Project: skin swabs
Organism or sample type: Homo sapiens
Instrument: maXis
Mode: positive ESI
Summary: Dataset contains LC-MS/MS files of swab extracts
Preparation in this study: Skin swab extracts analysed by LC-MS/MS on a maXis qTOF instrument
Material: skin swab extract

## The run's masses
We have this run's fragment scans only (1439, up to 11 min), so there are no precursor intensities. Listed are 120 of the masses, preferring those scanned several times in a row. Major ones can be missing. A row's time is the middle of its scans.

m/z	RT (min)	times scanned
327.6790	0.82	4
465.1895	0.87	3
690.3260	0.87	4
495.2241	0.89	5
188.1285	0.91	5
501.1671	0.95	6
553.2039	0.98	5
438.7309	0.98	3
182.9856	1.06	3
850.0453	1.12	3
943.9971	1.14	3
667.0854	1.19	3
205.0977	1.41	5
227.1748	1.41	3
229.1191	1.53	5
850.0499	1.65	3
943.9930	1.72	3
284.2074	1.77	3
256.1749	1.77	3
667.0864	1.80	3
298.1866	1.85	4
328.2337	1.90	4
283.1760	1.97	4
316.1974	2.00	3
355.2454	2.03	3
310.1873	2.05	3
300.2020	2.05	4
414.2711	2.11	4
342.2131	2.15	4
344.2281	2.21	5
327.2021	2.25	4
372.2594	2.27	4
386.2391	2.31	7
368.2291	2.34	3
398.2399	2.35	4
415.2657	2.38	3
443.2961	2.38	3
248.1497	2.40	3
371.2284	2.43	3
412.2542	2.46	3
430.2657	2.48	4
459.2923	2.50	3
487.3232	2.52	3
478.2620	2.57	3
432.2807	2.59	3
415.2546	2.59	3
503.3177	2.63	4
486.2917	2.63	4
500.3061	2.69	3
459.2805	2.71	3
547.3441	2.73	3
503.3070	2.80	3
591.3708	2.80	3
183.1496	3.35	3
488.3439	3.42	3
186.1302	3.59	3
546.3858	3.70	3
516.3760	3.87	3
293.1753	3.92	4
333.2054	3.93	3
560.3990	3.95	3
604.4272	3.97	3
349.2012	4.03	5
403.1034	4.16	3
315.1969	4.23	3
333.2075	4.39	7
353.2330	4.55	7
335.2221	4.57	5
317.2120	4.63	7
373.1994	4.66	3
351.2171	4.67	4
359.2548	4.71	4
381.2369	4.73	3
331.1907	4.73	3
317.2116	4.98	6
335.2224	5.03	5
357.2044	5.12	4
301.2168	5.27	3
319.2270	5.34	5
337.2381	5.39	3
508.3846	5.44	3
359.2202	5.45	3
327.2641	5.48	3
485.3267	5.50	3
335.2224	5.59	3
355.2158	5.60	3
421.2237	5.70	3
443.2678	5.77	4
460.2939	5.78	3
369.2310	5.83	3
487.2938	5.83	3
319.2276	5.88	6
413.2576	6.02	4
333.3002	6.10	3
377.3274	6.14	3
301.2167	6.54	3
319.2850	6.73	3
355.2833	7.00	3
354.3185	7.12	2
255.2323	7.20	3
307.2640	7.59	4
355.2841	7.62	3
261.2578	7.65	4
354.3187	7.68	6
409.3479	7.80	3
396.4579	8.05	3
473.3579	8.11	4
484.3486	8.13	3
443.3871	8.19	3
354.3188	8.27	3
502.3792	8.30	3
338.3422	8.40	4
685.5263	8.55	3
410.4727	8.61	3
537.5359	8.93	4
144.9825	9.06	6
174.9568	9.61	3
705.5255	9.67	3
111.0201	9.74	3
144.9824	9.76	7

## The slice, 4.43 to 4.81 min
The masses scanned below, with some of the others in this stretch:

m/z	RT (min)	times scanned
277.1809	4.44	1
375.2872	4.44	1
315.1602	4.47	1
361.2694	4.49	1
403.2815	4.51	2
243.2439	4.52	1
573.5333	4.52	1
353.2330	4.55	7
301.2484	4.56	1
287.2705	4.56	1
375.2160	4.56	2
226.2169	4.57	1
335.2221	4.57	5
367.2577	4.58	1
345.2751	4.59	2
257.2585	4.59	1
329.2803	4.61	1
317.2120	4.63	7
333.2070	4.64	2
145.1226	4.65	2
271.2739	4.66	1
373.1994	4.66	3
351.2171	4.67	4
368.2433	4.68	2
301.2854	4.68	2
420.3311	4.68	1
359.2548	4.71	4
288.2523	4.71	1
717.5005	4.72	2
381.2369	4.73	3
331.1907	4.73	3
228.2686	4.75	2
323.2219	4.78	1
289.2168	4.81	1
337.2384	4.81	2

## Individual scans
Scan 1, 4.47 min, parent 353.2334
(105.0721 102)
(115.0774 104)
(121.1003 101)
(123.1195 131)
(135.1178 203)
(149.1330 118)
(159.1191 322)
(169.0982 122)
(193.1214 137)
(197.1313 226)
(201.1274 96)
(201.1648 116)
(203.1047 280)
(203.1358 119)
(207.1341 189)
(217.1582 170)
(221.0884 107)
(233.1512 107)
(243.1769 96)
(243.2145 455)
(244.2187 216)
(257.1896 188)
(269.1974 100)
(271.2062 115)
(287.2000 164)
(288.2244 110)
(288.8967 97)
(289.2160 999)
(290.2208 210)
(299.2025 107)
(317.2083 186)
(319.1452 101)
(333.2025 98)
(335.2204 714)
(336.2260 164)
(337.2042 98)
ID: Likely formula C20H32O5 ([M+H]+, ion C20H33O5+). Confidence 0.70.
Possible structures for C20H32O5 [M+H]+ (probability):
- CC(=CC(=O)O)CCC1(C)C(C)CCC2(C)C1CC(C(=O)O)C2(C)O 14%
- other 86%
Annotated peaks:
- m/z 121.1003 C9H13+
- m/z 135.1178 C10H15+
- m/z 149.1330 C11H17+
- m/z 193.1214 C12H17O2+
- m/z 201.1648 C15H21+
- m/z 217.1582 C15H21O+
- m/z 233.1512 C15H21O2+
- m/z 257.1896 C18H25O+
- m/z 271.2062 C19H27O+
- m/z 287.2000 C19H27O2+
- m/z 289.2160 C19H29O2+
- m/z 299.2025 C20H27O2+
- m/z 317.2083 C20H29O3+
- m/z 335.2204 C20H31O4+
- m/z 337.2042 C19H29O5+

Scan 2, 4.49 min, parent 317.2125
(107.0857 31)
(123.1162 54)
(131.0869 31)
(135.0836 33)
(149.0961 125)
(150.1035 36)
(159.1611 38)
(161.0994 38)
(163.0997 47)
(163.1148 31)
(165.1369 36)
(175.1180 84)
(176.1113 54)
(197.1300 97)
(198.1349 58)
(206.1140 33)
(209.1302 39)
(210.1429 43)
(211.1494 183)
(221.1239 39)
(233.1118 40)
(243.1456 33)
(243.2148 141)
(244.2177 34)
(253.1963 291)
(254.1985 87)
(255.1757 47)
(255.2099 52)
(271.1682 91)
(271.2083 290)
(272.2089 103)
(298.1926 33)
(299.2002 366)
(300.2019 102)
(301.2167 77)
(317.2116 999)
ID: Likely formula C20H28O3 ([M+H]+, ion C20H29O3+). Confidence 0.72.
Annotated peaks:
- m/z 107.0857 C8H11+
- m/z 123.1162 C9H15+
- m/z 131.0869 C10H11+
- m/z 149.0961 C10H13O+
- m/z 197.1300 C15H17+
- m/z 211.1494 C16H19+
- m/z 253.1963 C19H25+
- m/z 255.1757 C18H23O+
- m/z 255.2099 C19H27+
- m/z 271.1682 C18H23O2+
- m/z 271.2083 C19H27O+
- m/z 299.2002 C20H27O2+
- m/z 317.2116 precursor

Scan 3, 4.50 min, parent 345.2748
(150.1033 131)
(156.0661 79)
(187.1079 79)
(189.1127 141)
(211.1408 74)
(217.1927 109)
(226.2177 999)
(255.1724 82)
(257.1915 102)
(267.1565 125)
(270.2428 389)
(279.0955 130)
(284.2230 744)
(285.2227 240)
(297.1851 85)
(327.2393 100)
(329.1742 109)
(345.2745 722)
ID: Best ion formula, uncertain: C18H37N2O4+. Confidence 0.53.
Possible structures for C18H36N2O4 [M+H]+ (probability):
- CCCCCCCCCCCC(=O)NCCN(CCO)CC(=O)O 46%
- other 54%
Annotated peaks:
- m/z 156.0661 C7H10NO3+
- m/z 187.1079 C8H15N2O3+
- m/z 189.1127 C9H17O4+
- m/z 226.2177 C14H28NO+
- m/z 270.2428 C16H32NO2+
- m/z 284.2230 C16H30NO3+
- m/z 345.2745 precursor

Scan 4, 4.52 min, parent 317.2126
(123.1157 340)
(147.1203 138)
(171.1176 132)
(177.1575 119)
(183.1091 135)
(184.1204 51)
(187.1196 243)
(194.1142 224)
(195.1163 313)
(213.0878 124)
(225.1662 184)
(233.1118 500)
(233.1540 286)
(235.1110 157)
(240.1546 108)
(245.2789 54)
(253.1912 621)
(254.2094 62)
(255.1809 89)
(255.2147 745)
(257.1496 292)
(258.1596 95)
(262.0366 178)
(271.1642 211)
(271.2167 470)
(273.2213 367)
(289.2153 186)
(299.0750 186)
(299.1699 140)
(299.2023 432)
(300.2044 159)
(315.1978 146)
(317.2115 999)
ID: Best ion formula, uncertain: C20H29O3+. Some main peaks are unassigned, so the spectrum may be mixed.

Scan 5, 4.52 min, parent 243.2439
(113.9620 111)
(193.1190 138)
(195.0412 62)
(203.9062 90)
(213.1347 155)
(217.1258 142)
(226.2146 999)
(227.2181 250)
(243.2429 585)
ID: Best ion formula, uncertain: C14H31N2O+. Confidence 0.57.
Possible structures for C14H30N2O [M+H]+ (probability):
- N-(2-aminoethyl)dodecanamide, CCCCCCCCCCCC(=O)NCCN 26%
- 4-amino-N-decylbutanamide, CCCCCCCCCCNC(=O)CCCN 9%
- other 65%
Annotated peaks:
- m/z 226.2146 C14H28NO+
- m/z 243.2429 precursor

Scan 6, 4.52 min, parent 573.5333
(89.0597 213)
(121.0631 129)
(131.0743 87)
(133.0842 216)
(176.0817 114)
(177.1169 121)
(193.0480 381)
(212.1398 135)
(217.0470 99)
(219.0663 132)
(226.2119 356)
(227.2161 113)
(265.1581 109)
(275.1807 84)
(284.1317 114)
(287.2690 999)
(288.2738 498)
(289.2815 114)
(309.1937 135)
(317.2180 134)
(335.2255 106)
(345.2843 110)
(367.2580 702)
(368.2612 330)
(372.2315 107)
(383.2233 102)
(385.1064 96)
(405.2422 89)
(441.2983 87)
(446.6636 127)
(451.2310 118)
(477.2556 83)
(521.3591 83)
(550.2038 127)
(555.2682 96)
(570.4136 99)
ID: Best ion formula, uncertain: C32H69N4O4+. This ion alone may not settle the call.

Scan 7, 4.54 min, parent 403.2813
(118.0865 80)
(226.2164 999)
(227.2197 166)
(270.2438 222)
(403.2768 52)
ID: Best ion formula, uncertain: C20H39N2O6+. Confidence 0.67.
Possible structures for C20H38N2O6 [M+H]+ (probability):
- CCCCCCCCCCCC(=O)N(CCO)CCN(CC(=O)O)CC(=O)O 28%
- CCCCCCCCCCCC(=O)NCCN(CCOCC(=O)O)CC(=O)O 10%
- other 62%
Annotated peaks:
- m/z 118.0865 C5H12NO2+
- m/z 226.2164 C14H28NO+
- m/z 270.2438 C16H32NO2+
- m/z 403.2768 precursor

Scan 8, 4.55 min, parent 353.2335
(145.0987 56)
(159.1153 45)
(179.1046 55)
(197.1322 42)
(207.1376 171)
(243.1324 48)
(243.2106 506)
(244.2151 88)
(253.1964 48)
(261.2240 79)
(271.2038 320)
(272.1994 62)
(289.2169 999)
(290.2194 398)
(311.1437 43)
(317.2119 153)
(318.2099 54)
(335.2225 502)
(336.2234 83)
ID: Best ion formula, uncertain: C20H33O5+. Confidence 0.53.
Annotated peaks:
- m/z 159.1153 C12H15+
- m/z 179.1046 C11H15O2+
- m/z 207.1376 C13H19O2+
- m/z 243.2106 C18H27+
- m/z 253.1964 C19H25+
- m/z 261.2240 C18H29O+
- m/z 271.2038 C19H27O+
- m/z 289.2169 C19H29O2+
- m/z 317.2119 C20H29O3+
- m/z 335.2225 C20H31O4+

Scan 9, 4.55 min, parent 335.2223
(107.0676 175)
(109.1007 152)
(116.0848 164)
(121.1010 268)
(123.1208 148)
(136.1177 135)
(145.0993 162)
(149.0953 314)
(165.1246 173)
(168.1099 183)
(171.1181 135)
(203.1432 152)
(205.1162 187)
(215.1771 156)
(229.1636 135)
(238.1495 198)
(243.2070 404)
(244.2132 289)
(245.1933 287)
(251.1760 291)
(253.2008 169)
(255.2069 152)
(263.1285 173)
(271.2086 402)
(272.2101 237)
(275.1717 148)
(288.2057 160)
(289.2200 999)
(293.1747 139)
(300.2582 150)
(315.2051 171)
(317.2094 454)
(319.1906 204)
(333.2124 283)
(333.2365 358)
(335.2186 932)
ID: Comes out with scan 1, and the two masses fit one molecule, C20H32O5, as [M+H]+ there and [M+H-H2O]+ here. So this ion is probably C20H31O4+.

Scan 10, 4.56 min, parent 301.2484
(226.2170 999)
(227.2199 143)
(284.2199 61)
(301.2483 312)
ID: Likely formula C16H32N2O3 ([M+H]+, ion C16H33N2O3+). Confidence 1.00. Likely class: Carboxylic acids and derivatives.
Possible structures for C16H32N2O3 [M+H]+ (probability):
- 2-[2-(dodecanoylamino)ethylamino]acetic acid, CCCCCCCCCCCC(=O)NCCNCC(=O)O 15%
- other 85%
Annotated peaks:
- m/z 226.2170 C14H28NO+
- m/z 284.2199 C16H30NO3+
- m/z 301.2483 precursor

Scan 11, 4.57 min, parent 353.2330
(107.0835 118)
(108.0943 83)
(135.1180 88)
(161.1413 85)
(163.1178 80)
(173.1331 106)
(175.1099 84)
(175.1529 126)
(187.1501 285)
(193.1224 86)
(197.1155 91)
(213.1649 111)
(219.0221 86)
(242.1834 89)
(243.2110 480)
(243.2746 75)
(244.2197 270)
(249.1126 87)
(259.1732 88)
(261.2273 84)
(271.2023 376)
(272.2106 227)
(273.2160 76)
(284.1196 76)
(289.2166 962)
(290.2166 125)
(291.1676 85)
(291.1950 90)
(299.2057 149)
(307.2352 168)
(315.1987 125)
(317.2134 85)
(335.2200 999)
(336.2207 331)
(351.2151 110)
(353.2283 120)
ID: Likely formula C20H32O5 ([M+H]+, ion C20H33O5+). Confidence 0.82.
Annotated peaks:
- m/z 107.0835 C8H11+
- m/z 135.1180 C10H15+
- m/z 173.1331 C13H17+
- m/z 175.1099 C12H15O+
- m/z 187.1501 C14H19+
- m/z 193.1224 C12H17O2+
- m/z 197.1155 C11H17O3+
- m/z 243.2110 C18H27+
- m/z 271.2023 C19H27O+
- m/z 289.2166 C19H29O2+
- m/z 291.1950 C18H27O3+
- m/z 317.2134 C20H29O3+
- m/z 335.2200 C20H31O4+
- m/z 353.2283 precursor

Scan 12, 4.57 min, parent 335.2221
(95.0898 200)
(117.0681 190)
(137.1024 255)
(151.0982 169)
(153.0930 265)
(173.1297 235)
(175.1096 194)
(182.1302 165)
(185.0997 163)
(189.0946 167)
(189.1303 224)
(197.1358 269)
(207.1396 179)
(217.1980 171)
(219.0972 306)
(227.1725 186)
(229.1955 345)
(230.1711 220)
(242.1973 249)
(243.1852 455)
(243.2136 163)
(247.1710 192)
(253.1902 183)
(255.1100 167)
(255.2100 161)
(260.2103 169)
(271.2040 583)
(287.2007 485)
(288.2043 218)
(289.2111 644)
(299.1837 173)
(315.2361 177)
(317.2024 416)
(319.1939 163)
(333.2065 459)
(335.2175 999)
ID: Comes out with scan 1, and together they fit one molecule, C20H32O5, as [M+H]+ there and [M+H-H2O]+ here. So this ion is probably C20H31O4+.

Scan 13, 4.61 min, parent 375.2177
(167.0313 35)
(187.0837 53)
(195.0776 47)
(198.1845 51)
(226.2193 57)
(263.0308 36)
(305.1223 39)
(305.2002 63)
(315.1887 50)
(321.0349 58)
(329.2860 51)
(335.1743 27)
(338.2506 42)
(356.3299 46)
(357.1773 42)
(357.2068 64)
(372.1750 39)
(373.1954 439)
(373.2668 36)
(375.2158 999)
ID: Appears at about the same time as scan 1, and the two masses fit one molecule, C20H32O5, as [M+H]+ there and [M+Na]+ here. So this ion is probably C20H32NaO5+.

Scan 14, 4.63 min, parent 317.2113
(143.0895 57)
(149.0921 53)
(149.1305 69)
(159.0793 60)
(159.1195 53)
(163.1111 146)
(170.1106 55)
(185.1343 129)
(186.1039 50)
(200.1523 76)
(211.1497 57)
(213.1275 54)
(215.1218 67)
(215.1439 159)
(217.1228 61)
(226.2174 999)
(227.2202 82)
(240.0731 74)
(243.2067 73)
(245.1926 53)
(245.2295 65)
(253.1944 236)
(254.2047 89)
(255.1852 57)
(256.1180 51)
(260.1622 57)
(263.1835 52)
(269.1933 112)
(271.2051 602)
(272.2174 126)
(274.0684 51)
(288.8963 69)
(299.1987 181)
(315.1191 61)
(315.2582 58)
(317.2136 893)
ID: Likely formula C20H28O3 ([M+H]+, ion C20H29O3+). Confidence 0.84.
Annotated peaks:
- m/z 149.1305 C11H17+
- m/z 159.0793 C11H11O+
- m/z 163.1111 C11H15O+
- m/z 185.1343 C14H17+
- m/z 211.1497 C16H19+
- m/z 213.1275 C15H17O+
- m/z 215.1439 C15H19O+
- m/z 217.1228 C14H17O2+
- m/z 253.1944 C19H25+
- m/z 271.2051 C19H27O+
- m/z 299.1987 C20H27O2+
- m/z 317.2136 precursor

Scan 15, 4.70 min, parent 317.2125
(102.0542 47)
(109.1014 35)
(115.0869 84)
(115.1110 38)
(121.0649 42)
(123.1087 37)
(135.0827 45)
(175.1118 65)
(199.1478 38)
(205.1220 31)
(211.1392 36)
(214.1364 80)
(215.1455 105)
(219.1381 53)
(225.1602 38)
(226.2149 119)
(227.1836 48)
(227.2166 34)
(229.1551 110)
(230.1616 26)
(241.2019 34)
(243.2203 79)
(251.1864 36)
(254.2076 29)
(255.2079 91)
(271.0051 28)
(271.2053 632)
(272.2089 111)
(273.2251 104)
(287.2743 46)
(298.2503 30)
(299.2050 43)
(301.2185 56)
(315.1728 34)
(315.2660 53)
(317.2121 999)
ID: Likely formula C20H28O3 ([M+H]+, ion C20H29O3+). Confidence 0.79.
Possible structures for C20H28O3 [M+H]+ (probability):
- Pisiferic acid, CC(C)c1cc2c(cc1O)C1(C(=O)O)CCCC(C)(C)C1CC2 14%
- C=C1C(=O)C23CCC4C(C)(C(=O)O)CCCC4(C)C2CCC1C3 6%
- other 80%
Annotated peaks:
- m/z 109.1014 C8H13+
- m/z 115.1110 C7H15O+
- m/z 121.0649 C8H9O+
- m/z 175.1118 C12H15O+
- m/z 199.1478 C15H19+
- m/z 205.1220 C13H17O2+
- m/z 219.1381 C14H19O2+
- m/z 255.2079 C19H27+
- m/z 271.2053 C19H27O+
- m/z 317.2121 precursor

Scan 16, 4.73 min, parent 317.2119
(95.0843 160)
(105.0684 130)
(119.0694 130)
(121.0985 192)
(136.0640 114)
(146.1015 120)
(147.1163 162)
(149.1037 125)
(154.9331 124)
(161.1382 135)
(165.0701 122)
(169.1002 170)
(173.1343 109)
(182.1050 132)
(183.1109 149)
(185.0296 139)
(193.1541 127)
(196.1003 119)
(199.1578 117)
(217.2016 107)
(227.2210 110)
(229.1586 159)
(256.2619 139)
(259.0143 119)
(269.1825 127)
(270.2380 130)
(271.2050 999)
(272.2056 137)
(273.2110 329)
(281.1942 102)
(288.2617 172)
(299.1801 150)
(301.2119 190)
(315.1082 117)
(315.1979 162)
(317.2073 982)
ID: Likely formula C20H28O3 ([M+H]+, ion C20H29O3+).

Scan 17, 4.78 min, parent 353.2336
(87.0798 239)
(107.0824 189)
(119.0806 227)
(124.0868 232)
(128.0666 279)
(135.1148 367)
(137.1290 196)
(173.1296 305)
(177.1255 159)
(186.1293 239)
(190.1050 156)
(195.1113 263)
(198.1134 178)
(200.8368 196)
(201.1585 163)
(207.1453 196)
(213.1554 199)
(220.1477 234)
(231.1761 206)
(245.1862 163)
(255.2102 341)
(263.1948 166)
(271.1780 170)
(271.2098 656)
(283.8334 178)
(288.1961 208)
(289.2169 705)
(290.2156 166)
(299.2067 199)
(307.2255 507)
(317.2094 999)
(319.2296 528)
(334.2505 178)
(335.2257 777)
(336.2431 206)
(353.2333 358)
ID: Best ion formula, uncertain: C20H33O5+.

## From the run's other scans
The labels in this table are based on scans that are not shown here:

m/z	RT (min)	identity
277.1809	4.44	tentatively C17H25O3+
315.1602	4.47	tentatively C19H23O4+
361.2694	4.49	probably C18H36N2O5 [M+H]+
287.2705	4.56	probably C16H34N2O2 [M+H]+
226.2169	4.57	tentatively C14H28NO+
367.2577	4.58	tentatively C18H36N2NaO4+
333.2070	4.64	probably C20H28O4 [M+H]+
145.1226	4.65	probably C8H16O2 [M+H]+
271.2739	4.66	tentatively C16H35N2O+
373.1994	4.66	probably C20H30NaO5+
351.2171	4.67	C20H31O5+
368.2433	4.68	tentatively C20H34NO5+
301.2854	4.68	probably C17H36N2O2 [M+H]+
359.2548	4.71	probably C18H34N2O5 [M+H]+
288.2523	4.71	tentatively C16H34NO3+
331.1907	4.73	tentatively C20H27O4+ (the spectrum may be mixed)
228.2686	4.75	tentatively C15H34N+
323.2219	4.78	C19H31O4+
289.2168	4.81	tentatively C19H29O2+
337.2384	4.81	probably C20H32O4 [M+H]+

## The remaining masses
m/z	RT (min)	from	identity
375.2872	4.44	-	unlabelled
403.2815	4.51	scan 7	tentatively C20H39N2O6+
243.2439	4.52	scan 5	tentatively C14H31N2O+
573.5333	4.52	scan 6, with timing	probably [2M+H]+ of the molecule that gives 287.2705 (C16H34N2O2)
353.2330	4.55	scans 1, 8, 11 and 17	probably C20H32O5 [M+H]+
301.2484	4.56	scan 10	probably C16H32N2O3 [M+H]+
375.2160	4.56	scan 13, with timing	probably [M+Na]+ of the molecule that gives 353.2330 (C20H32O5)
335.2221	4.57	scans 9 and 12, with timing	probably [M+H-H2O]+ of the molecule that gives 353.2330 (C20H32O5)
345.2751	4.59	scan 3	tentatively C18H37N2O4+
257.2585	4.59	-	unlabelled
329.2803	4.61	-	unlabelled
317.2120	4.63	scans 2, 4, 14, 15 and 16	probably C20H28O3 [M+H]+
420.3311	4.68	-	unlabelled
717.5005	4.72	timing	probably [2M+H]+ of the molecule that gives 359.2548 (C18H34N2O5)
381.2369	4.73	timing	probably [M+Na]+ of the molecule that gives 359.2548 (C18H34N2O5)

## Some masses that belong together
- At 4.55 min, 3 masses probably come from one molecule, C20H32O5: 353.2330 [M+H]+, 375.2160 [M+Na]+ and 335.2221 [M+H-H2O]+.
- At 4.56 min, 2 masses probably come from one molecule, C16H34N2O2: 287.2705 [M+H]+ and 573.5333 [2M+H]+.
- At 4.71 min, 3 masses probably come from one molecule, C18H34N2O5: 359.2548 [M+H]+, 381.2369 [M+Na]+ and 717.5005 [2M+H]+.